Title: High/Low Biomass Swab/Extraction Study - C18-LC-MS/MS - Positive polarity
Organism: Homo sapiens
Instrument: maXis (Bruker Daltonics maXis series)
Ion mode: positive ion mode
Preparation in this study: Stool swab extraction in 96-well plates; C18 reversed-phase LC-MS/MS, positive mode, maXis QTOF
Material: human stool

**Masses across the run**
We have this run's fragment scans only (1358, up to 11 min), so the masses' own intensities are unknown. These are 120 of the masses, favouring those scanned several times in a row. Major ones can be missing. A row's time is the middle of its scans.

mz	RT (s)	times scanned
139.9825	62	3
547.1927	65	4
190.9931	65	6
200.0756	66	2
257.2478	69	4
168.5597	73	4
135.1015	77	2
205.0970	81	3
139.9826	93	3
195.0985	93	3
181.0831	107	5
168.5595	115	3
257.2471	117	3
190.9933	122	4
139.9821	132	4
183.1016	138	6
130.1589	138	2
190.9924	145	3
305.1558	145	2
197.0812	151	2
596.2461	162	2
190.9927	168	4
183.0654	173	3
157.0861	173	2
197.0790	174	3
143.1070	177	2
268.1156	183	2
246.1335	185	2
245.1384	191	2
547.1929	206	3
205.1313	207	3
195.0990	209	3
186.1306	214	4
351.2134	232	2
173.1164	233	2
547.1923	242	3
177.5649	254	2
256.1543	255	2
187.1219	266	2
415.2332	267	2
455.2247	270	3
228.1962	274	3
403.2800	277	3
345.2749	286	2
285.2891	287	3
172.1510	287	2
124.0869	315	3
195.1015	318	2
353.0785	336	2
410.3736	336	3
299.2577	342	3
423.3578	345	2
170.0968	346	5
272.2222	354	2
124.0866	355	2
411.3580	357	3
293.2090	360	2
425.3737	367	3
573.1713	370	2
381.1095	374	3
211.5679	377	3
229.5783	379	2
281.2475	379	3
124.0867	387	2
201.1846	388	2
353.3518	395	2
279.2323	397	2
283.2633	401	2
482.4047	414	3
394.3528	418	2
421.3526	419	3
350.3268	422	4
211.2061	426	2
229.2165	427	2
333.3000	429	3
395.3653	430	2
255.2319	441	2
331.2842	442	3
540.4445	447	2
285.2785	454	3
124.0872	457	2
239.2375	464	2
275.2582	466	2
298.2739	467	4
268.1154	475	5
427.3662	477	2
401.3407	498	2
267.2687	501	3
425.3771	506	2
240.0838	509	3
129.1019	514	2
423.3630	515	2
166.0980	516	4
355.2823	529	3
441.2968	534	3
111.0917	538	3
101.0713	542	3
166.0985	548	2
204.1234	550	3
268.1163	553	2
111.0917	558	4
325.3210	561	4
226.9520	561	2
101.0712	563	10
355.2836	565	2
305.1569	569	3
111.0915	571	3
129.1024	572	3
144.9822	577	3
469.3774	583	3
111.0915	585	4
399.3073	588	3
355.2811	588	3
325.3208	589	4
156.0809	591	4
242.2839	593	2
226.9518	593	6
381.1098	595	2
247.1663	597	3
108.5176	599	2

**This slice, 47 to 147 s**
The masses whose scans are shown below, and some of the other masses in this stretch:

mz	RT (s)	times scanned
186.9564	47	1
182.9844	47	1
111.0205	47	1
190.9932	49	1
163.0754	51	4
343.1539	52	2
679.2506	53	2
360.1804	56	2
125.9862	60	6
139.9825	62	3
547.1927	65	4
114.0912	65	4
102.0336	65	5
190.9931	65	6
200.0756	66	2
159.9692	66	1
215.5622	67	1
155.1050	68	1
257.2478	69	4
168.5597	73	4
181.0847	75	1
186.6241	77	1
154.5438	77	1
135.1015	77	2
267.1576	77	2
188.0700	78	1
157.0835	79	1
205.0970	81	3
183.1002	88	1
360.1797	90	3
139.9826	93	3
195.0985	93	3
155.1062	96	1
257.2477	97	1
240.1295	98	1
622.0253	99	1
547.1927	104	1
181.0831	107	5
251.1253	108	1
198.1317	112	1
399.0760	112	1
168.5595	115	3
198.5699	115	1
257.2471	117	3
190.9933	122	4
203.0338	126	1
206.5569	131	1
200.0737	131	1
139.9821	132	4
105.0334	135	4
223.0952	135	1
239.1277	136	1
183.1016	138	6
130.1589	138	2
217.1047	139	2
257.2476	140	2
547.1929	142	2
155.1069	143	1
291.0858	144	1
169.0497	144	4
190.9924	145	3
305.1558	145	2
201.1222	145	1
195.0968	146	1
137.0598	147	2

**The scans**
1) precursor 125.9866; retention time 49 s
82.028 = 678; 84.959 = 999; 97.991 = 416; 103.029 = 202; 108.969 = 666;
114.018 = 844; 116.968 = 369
Losses from the precursor: CO to 97.991. No confident formula. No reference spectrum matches.

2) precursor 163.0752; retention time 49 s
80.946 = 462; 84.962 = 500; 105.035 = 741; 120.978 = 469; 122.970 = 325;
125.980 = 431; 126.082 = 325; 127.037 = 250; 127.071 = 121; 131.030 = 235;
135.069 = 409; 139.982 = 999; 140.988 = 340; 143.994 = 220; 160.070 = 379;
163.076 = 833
Ion formula probably C10H11O2+. A better scan would help confirm this. Much of the strong signal is not assigned to this ion.

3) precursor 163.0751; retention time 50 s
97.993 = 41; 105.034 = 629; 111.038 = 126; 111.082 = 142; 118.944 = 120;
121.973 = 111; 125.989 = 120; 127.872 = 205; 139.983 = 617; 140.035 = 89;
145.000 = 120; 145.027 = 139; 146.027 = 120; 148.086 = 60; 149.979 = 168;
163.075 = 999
Ion formula probably C10H11O2+. A better scan would help confirm this.

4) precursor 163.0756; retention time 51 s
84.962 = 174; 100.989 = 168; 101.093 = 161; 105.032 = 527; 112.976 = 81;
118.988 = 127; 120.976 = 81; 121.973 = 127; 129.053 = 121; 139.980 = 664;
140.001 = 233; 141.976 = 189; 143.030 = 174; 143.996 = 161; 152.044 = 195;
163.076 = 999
Ion formula probably C10H11O2+. A better scan would help confirm this. Much of the strong signal is not assigned to this ion.

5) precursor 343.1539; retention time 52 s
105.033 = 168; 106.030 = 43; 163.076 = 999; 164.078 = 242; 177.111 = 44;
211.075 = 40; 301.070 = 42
Tentatively Di(propylene glycol) dibenzoate, CC(COCC(C)OC(=O)c1ccccc1)OC(=O)c1ccccc1 (C20H22O5, [M+H]+). A better scan would help confirm this. Estimated probability 0.59.
Peak assignments: 105.033: C7H5O+; 163.076: C10H11O2+; 211.075: C14H11O2+
Possible structures for C20H22O5 [M+H]+ (probability): Di(propylene glycol) dibenzoate, CC(COCC(C)OC(=O)c1ccccc1)OC(=O)c1ccccc1 (0.59); 2-(2-benzoyloxypropoxy)propyl benzoate, CC(COC(=O)c1ccccc1)OCC(C)OC(=O)c1ccccc1 (0.07); 3-(3-benzoyloxypropoxy)propyl benzoate, O=C(OCCCOCCCOC(=O)c1ccccc1)c1ccccc1 (0.06); not listed (0.28)

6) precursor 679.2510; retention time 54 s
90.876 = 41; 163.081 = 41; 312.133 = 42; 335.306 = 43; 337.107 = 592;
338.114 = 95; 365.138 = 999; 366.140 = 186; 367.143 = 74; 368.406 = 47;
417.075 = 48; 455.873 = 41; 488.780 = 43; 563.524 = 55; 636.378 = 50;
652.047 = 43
No confident formula. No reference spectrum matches.

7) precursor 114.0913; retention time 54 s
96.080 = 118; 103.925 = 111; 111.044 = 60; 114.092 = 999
C6H12NO+; most likely C6H11NO as [M+H]+. No structure assigned.

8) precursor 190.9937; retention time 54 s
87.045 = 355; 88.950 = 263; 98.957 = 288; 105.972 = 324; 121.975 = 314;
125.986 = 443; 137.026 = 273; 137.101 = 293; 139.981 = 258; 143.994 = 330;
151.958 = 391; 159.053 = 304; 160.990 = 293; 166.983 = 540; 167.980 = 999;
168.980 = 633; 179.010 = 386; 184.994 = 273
No confident formula. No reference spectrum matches.

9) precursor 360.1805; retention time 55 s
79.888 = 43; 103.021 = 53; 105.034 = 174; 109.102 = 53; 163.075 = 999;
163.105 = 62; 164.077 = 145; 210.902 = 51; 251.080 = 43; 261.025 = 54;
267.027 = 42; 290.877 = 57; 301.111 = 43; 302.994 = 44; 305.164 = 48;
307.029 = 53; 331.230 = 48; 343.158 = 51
Ion formula probably C20H26NO5+. Estimated probability 0.85.
Peak assignments: 105.034: C7H5O+; 109.102: C8H13+; 163.075: C10H11O2+; 343.158: C20H23O5+ (NH3 lost)

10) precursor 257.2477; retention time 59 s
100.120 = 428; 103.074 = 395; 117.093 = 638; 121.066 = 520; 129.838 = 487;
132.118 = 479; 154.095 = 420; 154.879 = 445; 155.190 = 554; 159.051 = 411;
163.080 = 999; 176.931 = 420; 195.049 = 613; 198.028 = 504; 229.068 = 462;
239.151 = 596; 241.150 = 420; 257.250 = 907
Ion formula probably C16H33O2+. A better scan would help confirm this. Much of the strong signal is not assigned to this ion.

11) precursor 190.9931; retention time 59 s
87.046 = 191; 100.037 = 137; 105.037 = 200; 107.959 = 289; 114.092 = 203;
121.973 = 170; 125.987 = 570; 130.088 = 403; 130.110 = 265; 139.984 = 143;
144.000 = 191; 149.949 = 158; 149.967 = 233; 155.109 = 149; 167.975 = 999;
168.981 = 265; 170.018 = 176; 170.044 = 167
No confident formula. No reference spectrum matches.

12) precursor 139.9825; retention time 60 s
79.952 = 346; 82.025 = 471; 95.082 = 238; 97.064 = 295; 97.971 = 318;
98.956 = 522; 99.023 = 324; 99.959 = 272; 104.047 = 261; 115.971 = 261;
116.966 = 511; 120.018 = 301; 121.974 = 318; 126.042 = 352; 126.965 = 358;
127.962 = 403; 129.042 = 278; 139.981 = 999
Reads as inorganic or metal-containing ion. A better scan would help confirm this. Estimated probability 0.73.

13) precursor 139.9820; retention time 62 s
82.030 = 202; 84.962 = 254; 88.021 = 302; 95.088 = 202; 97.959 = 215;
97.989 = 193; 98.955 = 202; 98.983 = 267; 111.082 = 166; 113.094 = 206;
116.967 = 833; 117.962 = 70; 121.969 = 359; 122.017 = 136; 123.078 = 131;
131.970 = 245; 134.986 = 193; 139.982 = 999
Reads as inorganic or metal-containing ion. A better scan would help confirm this. Estimated probability 0.67.

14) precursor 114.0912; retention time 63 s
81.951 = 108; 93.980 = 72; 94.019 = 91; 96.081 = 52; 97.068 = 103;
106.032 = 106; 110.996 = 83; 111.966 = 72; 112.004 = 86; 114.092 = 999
Ion formula probably C6H12NO+.

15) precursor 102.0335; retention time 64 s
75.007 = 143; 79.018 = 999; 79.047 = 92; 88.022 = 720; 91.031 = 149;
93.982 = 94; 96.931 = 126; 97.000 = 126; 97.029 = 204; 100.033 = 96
No confident formula. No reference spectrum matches.

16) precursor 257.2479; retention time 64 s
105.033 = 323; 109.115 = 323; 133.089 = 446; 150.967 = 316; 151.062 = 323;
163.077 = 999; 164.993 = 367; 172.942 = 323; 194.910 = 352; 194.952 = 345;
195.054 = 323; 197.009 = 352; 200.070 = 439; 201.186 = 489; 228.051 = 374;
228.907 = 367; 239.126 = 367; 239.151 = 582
Losses from the precursor: C4H8 to 201.186. No confident formula. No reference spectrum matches.

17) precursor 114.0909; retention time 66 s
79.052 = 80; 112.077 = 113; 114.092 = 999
The ion is C6H12NO+. A better scan would help confirm this.

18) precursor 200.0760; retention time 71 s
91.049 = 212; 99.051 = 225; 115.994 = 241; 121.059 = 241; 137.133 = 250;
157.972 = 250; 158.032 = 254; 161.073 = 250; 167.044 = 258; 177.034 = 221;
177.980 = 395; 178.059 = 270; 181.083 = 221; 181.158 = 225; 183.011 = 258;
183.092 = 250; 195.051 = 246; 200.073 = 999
No confident formula. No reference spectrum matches.

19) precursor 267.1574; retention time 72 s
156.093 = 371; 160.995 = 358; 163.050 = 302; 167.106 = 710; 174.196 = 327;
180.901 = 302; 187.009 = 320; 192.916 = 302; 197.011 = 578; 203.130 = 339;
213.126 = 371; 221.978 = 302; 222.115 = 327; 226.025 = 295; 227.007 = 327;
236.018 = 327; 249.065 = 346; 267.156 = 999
Losses from the precursor: 3 H2O to 213.126. Small ions: 174.196 C9H24N3+. No confident formula. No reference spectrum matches.

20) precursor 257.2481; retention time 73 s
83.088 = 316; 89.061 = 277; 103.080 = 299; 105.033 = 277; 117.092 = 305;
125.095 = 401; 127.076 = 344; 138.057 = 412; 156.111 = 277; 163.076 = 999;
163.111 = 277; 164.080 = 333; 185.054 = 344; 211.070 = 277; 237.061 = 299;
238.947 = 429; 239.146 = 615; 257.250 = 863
Ion formula probably C16H33O2+. A better scan would help confirm this. Much of the strong signal is not assigned to this ion.

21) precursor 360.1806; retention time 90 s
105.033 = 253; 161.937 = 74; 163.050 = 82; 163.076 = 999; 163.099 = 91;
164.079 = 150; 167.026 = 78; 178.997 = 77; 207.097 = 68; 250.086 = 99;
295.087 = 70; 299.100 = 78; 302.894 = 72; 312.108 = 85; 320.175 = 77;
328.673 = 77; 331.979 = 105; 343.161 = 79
The ion is C20H26NO5+. Estimated probability 0.95.
Peak assignments: 105.033: C7H5O+; 163.076: C10H11O2+

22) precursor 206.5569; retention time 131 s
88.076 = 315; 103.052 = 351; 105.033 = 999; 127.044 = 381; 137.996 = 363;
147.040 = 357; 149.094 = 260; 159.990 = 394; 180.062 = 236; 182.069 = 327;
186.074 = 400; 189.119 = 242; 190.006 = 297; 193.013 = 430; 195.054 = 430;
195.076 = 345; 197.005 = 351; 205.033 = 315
No confident formula. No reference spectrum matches.

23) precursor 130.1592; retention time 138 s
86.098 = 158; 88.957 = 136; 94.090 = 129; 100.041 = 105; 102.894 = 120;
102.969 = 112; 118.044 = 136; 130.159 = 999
Ion formula probably C8H20N+.

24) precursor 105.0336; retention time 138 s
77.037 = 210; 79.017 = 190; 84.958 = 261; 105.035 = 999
Ion formula probably C7H5O+. Estimated probability 0.79.
Peak assignments: 77.037: C6H5+ (CO lost); 79.017: C5H3O+ (C2H2 lost); 105.035: C7H5O+ (precursor)
Possible structures for C7H4O [M+H]+ (probability): hept-2-en-4,6-diynal, C#CC#CC=CC=O (0.16); C#CC=CC(=O)C#C (in silico) (0.07); bicyclo[4.1.0]hepta-1,3,5-trien-7-one, O=c1c2ccccc12 (0.07); not listed (0.70)

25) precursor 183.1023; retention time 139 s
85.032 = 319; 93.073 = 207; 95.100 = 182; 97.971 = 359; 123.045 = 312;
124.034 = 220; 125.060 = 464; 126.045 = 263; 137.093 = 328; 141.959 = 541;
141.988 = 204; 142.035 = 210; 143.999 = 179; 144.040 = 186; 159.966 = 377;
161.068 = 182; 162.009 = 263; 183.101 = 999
Ion formula probably C10H15O3+. Much of the strong signal is not assigned to this ion.

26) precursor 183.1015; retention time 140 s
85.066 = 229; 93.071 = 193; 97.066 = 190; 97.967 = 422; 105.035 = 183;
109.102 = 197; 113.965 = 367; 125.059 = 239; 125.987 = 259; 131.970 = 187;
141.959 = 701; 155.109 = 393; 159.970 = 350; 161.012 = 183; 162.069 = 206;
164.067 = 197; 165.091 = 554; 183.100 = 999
Ion formula probably C10H15O3+. Much of the strong signal is not assigned to this ion.

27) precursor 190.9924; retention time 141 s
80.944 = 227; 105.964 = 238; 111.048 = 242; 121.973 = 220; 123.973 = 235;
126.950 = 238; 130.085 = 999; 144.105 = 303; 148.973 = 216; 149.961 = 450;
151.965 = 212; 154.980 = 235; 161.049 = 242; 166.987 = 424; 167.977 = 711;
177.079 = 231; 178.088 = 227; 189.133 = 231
No confident formula. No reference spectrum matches.

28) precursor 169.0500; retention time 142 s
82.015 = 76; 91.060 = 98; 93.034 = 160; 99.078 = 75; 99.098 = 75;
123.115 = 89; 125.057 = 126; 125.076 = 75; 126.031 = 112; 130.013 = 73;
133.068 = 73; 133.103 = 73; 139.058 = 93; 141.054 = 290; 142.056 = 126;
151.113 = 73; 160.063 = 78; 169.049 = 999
Ion formula probably C8H9O4+.

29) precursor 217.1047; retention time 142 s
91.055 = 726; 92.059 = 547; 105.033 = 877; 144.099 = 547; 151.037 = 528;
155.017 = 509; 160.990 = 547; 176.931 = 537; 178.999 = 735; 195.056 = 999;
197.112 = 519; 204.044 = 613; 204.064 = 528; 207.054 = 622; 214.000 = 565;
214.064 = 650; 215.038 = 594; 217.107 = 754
Small ions: 91.055 C7H7+. No confident formula. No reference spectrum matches.

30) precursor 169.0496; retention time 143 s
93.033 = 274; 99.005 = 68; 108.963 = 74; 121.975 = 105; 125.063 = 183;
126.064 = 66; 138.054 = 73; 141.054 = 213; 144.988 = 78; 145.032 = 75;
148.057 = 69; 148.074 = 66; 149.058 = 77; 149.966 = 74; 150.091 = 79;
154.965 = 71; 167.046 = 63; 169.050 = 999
Ion formula probably C8H9O4+.

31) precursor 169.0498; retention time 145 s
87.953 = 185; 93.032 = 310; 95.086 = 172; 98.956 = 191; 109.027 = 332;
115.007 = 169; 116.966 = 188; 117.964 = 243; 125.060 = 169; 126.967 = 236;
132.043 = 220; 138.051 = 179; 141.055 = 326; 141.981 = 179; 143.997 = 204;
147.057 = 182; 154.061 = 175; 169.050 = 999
Ion formula probably C8H9O4+. Much of the strong signal is not assigned to this ion.

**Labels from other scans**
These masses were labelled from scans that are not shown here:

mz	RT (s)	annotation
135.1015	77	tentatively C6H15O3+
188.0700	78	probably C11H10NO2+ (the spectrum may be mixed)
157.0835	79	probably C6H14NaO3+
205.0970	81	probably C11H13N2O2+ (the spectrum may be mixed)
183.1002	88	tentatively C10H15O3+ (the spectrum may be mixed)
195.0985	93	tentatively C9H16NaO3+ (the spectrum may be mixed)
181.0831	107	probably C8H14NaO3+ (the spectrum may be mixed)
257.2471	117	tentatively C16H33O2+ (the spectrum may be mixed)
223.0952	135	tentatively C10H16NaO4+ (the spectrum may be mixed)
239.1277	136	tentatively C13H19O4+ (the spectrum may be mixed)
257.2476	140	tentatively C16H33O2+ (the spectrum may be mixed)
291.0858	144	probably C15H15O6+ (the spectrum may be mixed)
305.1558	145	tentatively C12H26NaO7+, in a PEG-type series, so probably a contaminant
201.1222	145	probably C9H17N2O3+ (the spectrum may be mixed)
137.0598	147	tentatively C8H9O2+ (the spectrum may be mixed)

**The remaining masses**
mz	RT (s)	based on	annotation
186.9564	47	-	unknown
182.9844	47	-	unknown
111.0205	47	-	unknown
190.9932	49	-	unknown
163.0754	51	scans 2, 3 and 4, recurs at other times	tentatively C10H11O2+ (the spectrum may be mixed) (perhaps background, or a peak's tail)
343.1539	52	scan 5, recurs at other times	tentatively Di(propylene glycol) dibenzoate, C20H22O5 [M+H]+, usually a lab contaminant (perhaps background, or a peak's tail)
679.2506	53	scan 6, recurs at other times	unknown (perhaps background, or a peak's tail)
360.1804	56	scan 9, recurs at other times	tentatively C20H26NO5+ (perhaps background, or a peak's tail)
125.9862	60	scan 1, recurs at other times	unknown (perhaps background, or a peak's tail)
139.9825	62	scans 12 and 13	probably an inorganic or metal-containing ion
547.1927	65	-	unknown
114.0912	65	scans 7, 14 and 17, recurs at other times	probably C6H11NO [M+H]+ (perhaps background, or a peak's tail)
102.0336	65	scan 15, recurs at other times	unknown (perhaps background, or a peak's tail)
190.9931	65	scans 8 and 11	unknown
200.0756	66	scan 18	unknown
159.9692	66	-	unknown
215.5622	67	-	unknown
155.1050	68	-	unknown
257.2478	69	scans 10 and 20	tentatively C16H33O2+ (the spectrum may be mixed)
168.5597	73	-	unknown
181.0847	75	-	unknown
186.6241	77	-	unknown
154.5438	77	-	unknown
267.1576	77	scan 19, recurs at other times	unknown (perhaps background, or a peak's tail)
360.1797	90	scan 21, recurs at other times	C20H26NO5+ (perhaps background, or a peak's tail)
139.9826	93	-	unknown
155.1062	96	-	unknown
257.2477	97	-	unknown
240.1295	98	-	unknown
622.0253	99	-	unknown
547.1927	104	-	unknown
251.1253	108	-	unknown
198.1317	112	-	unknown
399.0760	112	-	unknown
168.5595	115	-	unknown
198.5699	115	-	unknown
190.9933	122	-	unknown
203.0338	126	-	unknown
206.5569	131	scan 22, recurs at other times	unknown (perhaps background, or a peak's tail)
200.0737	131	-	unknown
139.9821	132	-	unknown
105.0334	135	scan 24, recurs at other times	tentatively C7H5O+ (perhaps background, or a peak's tail)
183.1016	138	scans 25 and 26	tentatively C10H15O3+ (the spectrum may be mixed)
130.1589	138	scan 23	tentatively C8H20N+
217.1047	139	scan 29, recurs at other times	unknown (perhaps background, or a peak's tail)
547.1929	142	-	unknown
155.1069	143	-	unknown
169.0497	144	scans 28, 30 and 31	tentatively C8H9O4+
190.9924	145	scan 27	unknown
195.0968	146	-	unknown